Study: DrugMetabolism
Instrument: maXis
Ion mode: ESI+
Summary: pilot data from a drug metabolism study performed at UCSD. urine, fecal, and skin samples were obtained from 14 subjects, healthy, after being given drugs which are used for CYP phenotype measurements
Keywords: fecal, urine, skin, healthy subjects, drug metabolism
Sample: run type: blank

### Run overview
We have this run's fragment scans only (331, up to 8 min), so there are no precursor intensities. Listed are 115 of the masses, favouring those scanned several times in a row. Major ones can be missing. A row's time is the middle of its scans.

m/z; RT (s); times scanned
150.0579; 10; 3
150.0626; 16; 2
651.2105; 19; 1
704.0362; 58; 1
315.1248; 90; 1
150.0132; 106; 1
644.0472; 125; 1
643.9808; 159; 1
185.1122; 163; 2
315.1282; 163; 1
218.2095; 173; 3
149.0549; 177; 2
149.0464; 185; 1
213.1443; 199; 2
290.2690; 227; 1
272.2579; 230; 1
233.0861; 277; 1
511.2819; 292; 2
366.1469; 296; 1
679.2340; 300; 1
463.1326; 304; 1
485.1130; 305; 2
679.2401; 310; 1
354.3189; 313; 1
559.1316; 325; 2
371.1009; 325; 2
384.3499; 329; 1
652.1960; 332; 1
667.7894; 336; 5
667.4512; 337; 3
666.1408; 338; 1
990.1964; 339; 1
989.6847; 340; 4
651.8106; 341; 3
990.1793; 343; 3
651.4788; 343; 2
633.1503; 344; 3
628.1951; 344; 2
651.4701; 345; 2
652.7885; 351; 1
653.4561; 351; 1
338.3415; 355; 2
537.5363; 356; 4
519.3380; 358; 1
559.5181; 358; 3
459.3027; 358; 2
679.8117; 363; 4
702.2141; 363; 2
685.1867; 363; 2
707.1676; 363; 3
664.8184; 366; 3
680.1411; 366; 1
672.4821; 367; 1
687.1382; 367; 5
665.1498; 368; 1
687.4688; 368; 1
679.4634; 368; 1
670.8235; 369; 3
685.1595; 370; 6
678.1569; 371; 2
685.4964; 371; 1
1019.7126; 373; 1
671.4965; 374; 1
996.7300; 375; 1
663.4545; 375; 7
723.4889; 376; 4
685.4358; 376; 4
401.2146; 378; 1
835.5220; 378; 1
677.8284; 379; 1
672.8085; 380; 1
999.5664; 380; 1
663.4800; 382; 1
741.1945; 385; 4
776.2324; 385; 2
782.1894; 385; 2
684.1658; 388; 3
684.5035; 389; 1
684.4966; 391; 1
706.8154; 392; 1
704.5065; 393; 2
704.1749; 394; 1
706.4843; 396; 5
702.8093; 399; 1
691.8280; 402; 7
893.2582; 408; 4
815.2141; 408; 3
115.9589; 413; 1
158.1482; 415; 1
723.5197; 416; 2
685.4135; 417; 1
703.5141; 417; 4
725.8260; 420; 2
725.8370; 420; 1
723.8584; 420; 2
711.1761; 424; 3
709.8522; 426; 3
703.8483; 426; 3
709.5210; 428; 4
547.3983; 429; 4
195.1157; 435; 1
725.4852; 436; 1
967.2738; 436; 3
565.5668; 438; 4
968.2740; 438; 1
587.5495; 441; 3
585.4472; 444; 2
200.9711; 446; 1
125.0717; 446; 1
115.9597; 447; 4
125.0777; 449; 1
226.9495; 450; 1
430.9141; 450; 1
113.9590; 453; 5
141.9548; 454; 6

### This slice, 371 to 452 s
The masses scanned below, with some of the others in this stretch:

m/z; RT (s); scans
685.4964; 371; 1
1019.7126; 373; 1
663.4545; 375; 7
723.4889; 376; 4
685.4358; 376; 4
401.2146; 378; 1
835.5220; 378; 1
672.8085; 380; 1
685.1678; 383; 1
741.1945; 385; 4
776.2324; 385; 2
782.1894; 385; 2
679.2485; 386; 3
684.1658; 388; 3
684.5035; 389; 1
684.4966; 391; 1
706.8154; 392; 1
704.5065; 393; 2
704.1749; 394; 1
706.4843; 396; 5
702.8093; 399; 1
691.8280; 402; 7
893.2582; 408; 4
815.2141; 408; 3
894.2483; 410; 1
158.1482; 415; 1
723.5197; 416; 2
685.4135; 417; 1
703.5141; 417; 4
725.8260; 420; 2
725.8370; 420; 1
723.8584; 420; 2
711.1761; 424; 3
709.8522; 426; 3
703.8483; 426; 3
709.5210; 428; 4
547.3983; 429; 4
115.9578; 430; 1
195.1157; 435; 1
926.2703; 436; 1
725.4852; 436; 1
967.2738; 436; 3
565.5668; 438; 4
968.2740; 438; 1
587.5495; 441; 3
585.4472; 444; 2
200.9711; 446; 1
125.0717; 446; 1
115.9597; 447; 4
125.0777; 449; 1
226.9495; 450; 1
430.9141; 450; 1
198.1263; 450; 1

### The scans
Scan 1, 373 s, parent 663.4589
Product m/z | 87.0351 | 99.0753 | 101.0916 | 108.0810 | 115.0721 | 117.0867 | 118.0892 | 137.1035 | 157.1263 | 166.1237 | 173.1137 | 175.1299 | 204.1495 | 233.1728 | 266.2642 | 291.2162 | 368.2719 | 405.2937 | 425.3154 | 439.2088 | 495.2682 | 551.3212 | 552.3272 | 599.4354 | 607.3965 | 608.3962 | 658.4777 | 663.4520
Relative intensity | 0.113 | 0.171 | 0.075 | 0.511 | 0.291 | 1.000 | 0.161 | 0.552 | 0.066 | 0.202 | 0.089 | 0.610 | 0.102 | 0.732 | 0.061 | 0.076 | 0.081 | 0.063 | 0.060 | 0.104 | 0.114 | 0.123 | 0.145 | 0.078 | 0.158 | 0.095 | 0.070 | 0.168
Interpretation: Ion formula C42H64O4P+; adduct and structure open. This scan alone may not settle the call. Much of the strong signal is not assigned to this ion.

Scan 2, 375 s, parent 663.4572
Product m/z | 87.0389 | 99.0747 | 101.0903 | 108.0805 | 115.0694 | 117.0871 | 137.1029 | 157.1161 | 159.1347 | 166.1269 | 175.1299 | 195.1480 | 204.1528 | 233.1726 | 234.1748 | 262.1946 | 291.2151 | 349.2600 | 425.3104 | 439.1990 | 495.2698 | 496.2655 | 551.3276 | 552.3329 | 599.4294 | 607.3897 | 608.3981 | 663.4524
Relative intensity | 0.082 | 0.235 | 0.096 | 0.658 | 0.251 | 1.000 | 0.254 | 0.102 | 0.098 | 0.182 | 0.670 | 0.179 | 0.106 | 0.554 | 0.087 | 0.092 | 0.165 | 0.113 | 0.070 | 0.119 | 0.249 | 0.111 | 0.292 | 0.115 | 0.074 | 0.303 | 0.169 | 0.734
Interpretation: Ion formula C42H64O4P+; adduct and structure open. This scan alone may not settle the call. Much of the strong signal is not assigned to this ion.

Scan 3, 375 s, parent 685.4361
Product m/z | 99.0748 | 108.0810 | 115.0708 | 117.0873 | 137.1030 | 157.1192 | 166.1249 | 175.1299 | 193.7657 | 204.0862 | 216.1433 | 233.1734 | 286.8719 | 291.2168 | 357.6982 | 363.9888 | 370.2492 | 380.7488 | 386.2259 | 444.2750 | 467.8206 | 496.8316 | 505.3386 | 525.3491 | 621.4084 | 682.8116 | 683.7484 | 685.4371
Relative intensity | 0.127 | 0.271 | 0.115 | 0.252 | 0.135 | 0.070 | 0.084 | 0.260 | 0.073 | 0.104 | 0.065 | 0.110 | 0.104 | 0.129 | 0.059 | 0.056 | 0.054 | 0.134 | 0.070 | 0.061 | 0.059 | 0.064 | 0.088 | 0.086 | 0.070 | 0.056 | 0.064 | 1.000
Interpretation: Ion formula C42H63NaO4P+; adduct and structure open. This ion alone may not settle the call. Much of the strong signal is not assigned to this ion.

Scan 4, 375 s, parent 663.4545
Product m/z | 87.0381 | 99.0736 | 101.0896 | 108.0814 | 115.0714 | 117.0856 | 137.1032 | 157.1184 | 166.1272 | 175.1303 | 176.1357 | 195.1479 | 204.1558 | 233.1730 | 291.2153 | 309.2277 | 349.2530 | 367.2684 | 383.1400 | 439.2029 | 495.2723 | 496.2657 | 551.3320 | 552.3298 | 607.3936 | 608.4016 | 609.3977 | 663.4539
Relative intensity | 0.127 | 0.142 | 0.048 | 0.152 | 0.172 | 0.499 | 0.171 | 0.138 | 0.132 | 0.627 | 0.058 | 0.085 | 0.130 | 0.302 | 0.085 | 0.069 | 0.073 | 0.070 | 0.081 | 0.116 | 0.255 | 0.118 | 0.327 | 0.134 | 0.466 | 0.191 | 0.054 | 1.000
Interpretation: Ion formula C42H64O4P+; adduct and structure open. This scan alone may not settle the call. Much of the strong signal is not assigned to this ion.

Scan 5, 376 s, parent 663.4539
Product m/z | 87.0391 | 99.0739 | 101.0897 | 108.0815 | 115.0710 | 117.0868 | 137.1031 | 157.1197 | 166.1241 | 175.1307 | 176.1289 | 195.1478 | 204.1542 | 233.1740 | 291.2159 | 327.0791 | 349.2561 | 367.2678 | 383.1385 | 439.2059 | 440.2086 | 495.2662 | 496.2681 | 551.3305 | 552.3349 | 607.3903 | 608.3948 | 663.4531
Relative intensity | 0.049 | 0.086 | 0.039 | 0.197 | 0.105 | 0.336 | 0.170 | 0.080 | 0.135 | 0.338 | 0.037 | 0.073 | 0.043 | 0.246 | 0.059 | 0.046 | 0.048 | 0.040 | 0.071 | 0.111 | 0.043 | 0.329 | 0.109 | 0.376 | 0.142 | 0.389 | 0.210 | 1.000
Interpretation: Ion formula C42H64O4P+; adduct and structure open. This scan alone may not settle the call.

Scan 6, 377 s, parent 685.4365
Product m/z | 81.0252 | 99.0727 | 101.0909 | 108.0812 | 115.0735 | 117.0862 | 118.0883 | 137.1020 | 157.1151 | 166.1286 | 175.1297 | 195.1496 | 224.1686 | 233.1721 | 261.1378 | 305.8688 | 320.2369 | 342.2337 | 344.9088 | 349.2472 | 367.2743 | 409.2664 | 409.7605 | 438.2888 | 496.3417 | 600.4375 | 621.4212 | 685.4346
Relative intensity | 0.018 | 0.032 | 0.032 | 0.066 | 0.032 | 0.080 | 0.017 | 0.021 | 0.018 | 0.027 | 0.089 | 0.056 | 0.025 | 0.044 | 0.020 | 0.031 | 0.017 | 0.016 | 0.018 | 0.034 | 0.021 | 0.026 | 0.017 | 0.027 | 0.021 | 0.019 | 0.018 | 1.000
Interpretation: Ion formula C42H63NaO4P+; adduct and structure open. This ion alone may not settle the call.

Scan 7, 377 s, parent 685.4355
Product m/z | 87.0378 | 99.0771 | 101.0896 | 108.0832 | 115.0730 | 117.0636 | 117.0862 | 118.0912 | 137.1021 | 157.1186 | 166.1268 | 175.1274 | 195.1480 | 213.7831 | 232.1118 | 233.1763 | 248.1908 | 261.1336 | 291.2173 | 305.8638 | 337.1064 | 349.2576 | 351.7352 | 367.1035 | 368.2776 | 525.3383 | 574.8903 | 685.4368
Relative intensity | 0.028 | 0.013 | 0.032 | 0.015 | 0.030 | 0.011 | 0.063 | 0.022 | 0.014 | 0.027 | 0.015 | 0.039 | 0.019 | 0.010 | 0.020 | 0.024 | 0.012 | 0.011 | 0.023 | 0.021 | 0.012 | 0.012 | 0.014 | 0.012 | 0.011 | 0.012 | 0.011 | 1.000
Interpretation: Ion formula C42H63NaO4P+; adduct and structure open. This ion alone may not settle the call.

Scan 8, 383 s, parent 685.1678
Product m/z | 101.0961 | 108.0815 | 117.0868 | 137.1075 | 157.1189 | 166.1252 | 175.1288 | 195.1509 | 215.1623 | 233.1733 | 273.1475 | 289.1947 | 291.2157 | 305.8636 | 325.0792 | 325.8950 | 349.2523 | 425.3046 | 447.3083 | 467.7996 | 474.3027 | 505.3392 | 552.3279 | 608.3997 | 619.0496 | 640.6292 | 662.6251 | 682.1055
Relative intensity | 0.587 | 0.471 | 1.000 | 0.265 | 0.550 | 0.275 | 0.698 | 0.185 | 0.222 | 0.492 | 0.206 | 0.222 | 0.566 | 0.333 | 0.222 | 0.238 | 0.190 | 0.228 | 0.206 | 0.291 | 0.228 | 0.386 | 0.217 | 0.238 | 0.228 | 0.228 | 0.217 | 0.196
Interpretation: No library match. Tentative formulas, best first: C29H40BrCl2N6O4+ 0.19. Small ions: 137.1075 C8H13N2+, 108.0815 C7H10N+.

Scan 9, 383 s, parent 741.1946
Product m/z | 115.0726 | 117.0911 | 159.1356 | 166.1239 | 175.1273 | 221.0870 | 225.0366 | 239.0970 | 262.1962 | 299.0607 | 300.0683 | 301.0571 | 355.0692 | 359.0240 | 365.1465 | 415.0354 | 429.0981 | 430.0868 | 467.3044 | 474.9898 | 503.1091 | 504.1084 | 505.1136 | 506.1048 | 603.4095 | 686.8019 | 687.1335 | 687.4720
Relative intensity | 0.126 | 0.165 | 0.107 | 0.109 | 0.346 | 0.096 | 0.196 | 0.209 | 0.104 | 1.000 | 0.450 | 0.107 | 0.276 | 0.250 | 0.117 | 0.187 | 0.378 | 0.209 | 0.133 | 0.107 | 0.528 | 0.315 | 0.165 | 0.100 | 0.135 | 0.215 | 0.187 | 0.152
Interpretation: Likely siloxane background ion. This scan alone may not settle the call.

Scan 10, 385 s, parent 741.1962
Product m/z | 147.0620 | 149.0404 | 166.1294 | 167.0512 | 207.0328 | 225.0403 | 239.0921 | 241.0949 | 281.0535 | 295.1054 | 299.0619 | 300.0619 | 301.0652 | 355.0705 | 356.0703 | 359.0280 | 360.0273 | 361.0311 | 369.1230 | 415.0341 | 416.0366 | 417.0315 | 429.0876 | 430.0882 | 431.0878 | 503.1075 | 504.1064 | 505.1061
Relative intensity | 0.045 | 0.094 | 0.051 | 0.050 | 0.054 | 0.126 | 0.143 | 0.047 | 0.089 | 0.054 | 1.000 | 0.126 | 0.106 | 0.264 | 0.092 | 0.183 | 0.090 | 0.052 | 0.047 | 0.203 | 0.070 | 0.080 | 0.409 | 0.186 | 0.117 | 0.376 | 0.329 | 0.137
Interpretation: Likely siloxane background ion.

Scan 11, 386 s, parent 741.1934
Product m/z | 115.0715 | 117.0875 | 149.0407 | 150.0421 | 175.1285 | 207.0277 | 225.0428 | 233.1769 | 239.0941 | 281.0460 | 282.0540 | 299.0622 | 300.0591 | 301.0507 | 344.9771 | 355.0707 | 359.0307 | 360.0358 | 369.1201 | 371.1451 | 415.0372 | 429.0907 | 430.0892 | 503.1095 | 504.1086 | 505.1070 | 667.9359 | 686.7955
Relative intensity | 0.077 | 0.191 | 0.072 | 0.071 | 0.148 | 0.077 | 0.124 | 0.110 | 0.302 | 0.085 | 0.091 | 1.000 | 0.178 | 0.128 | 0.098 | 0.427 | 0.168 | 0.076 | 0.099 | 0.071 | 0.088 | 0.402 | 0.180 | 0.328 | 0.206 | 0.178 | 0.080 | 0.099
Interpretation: Likely siloxane background ion. This scan alone may not settle the call.

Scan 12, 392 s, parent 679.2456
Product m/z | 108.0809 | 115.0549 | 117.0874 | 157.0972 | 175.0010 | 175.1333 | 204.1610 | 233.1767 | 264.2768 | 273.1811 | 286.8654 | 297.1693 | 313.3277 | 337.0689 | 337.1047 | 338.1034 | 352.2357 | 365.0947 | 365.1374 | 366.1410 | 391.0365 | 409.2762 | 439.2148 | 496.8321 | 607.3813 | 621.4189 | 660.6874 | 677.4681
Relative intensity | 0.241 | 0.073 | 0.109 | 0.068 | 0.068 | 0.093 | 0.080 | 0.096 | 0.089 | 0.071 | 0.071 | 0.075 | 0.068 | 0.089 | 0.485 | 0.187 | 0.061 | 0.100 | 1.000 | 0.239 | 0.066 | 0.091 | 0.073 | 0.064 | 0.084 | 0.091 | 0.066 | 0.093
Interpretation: Assigned product ions: 175.1333 C9H19O3+, 157.0972 C7H13N2O2+, 115.0549 C9H7+, 108.0809 C7H10N+. Ion formula probably C35H35N8O5S+.
Chance of each structure for C35H34N8O5S [M+H]+:
  [C-]#[N+]C(=Cc1cc2c(s1)-c1ccc(N(C)CCOC(=O)NCc3ccc(COc4nc(N)nc5nc[nH]c45)cc3)cc1C2(C)C)C(=O)OC: 0.21
  COC(=O)C(C#N)=Cc1cc2c(s1)-c1ccc(N(C)CCOC(=O)NCc3ccc(COc4nc(N)nc5nc[nH]c45)cc3)cc1C2(C)C: 0.07
  not listed: 0.72

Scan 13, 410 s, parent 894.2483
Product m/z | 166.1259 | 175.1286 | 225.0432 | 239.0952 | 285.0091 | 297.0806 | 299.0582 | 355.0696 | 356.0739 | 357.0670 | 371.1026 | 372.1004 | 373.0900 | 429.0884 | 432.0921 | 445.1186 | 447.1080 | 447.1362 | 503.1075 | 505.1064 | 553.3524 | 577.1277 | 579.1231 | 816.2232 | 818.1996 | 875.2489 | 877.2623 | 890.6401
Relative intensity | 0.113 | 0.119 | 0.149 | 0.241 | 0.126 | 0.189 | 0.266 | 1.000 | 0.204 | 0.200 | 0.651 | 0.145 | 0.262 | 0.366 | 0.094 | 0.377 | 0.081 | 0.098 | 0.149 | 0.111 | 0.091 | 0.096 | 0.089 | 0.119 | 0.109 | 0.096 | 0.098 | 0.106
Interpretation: Likely siloxane background ion. This scan alone may not settle the call.

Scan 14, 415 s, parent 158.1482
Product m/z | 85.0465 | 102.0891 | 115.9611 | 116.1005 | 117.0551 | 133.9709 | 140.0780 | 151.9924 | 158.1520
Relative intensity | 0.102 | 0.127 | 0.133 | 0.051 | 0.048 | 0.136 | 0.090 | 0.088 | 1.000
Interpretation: Likely inorganic or metal-containing ion. This scan alone may not settle the call.

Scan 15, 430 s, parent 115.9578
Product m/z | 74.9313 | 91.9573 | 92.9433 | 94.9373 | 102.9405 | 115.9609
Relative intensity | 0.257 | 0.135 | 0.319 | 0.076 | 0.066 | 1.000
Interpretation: Likely inorganic or metal-containing ion.

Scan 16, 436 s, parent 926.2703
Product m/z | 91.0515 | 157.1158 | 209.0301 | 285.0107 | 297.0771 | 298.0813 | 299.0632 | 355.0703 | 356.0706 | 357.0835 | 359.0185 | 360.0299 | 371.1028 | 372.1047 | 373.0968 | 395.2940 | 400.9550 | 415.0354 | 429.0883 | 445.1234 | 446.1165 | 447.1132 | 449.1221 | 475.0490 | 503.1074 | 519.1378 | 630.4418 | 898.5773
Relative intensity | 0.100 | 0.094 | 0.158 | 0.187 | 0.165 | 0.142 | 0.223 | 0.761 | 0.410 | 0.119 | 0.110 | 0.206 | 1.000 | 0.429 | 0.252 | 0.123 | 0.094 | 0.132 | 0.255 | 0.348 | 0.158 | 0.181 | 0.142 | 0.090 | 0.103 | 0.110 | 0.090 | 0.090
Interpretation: Likely siloxane background ion. This scan alone may not settle the call.

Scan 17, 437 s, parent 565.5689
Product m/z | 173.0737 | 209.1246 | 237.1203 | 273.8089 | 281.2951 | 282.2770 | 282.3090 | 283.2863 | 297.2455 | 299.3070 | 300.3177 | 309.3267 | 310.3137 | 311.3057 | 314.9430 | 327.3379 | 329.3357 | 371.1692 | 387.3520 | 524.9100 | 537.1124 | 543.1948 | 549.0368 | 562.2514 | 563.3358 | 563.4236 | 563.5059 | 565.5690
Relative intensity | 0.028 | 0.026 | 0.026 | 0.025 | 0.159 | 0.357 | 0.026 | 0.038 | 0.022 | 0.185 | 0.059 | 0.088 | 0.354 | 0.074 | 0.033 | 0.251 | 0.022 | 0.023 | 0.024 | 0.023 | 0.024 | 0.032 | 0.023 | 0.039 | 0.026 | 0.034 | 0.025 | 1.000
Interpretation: [M+H]+ of C36H72N2O2; probably N-[2-(hexadecanoylamino)ethyl]octadecanamide, CCCCCCCCCCCCCCCCCC(=O)NCCNC(=O)CCCCCCCCCCCCCCC or a near isomer. Likely class: Fatty Acyls. This scan alone may not settle the call.

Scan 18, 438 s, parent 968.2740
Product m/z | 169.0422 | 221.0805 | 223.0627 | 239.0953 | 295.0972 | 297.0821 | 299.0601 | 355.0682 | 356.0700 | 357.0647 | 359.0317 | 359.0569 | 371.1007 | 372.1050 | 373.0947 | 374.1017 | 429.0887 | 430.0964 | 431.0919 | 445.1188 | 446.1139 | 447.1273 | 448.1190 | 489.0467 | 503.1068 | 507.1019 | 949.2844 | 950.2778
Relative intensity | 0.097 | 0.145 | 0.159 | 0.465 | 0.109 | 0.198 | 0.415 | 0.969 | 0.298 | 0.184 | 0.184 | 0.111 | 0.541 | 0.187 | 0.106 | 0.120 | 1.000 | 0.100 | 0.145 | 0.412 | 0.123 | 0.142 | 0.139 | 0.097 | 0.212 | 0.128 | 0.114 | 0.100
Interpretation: Likely siloxane background ion.

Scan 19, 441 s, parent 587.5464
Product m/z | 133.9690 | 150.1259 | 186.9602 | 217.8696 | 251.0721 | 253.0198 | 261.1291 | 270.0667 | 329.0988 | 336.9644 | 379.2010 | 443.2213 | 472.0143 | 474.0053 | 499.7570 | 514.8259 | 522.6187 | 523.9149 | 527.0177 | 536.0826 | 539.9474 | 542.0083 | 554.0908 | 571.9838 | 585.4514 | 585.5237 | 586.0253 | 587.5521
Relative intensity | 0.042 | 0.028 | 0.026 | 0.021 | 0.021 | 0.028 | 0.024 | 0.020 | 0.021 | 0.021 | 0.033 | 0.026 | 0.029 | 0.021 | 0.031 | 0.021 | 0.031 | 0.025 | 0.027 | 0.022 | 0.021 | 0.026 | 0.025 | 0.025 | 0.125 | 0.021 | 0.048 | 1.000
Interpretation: Comes out with scan 17, and the two masses fit one molecule, C36H72N2O2, as [M+H]+ there and [M+Na]+ here. So this ion is probably C36H72N2NaO2+.

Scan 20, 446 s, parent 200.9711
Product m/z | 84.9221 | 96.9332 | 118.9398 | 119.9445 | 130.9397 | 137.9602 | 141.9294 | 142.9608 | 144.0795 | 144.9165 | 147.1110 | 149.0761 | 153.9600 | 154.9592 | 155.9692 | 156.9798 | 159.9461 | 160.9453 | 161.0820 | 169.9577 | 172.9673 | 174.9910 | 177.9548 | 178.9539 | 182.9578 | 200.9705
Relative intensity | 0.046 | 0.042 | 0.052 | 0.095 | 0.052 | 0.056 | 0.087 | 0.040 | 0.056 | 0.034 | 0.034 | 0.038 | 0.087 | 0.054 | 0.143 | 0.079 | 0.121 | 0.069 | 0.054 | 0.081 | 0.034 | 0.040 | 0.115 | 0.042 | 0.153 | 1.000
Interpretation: Likely inorganic or metal-containing ion. This scan alone may not settle the call.

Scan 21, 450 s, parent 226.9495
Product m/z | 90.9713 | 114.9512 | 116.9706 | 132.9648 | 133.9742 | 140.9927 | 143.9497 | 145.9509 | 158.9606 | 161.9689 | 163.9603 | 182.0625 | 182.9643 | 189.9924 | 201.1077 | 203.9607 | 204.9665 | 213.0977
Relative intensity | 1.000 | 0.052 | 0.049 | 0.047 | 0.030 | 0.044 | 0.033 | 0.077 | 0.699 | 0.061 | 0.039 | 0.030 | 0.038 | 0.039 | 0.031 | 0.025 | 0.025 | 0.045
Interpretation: Likely salt cluster ion. This scan alone may not settle the call.

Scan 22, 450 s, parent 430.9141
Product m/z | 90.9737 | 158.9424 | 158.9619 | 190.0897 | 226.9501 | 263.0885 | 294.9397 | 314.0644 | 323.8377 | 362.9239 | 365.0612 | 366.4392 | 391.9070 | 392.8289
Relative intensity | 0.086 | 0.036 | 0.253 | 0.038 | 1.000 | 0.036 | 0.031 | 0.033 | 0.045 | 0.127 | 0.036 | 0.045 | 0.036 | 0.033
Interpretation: Likely salt cluster ion.

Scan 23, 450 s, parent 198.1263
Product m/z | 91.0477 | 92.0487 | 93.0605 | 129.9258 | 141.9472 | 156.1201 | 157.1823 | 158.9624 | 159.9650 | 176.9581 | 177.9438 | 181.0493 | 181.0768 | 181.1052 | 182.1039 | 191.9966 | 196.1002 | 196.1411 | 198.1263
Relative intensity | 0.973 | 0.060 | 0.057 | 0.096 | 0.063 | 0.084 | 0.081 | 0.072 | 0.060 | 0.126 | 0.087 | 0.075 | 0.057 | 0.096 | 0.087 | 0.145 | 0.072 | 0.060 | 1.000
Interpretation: Ion formula C14H16N+; adduct and structure open. This scan alone may not settle the call. Much of the strong signal is not assigned to this ion.

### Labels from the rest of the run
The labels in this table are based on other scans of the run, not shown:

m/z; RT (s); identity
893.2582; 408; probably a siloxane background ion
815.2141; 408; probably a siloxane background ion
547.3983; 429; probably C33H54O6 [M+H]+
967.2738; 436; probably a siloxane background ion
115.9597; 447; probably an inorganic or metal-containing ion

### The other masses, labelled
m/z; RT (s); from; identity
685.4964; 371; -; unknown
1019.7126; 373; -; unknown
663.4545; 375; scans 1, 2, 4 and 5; probably C42H64O4P+ (the spectrum may be mixed)
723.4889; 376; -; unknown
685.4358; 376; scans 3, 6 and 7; probably C42H63NaO4P+ (the spectrum may be mixed)
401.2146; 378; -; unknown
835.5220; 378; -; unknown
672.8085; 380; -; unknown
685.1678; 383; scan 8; unknown
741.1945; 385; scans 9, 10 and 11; probably a siloxane background ion
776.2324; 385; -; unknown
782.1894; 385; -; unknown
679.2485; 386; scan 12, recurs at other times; tentatively C35H35N8O5S+ (perhaps background, or a peak's tail)
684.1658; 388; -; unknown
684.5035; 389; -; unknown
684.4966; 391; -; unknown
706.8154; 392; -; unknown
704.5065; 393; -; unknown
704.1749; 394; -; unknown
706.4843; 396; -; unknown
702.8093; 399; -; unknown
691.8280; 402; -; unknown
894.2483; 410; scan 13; probably a siloxane background ion
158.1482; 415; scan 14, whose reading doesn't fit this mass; unknown
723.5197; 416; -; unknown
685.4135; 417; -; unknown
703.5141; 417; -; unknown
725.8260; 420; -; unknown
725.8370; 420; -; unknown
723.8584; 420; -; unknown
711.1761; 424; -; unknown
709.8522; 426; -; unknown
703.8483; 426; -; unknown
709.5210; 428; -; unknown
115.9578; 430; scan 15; probably an inorganic or metal-containing ion
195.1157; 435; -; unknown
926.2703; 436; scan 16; probably a siloxane background ion
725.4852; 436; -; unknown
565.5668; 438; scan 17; likely N-[2-(hexadecanoylamino)ethyl]octadecanamide or an isomer, C36H72N2O2 [M+H]+, usually a lab contaminant
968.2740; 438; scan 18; probably a siloxane background ion
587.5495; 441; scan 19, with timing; probably [M+Na]+ of the molecule that gives 565.5668 (likely N-[2-(hexadecanoylamino)ethyl]octadecanamide or an isomer), usually a lab contaminant
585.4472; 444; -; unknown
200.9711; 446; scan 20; probably an inorganic or metal-containing ion
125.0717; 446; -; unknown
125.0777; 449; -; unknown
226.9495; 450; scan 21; probably a salt cluster ion
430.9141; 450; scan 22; probably a salt cluster ion
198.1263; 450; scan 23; probably C14H16N+ (the spectrum may be mixed)

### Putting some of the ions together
- At 438 s, 2 masses probably come from one molecule, likely N-[2-(hexadecanoylamino)ethyl]octadecanamide or an isomer (C36H72N2O2), usually a lab contaminant: 565.5668 [M+H]+ and 587.5495 [M+Na]+.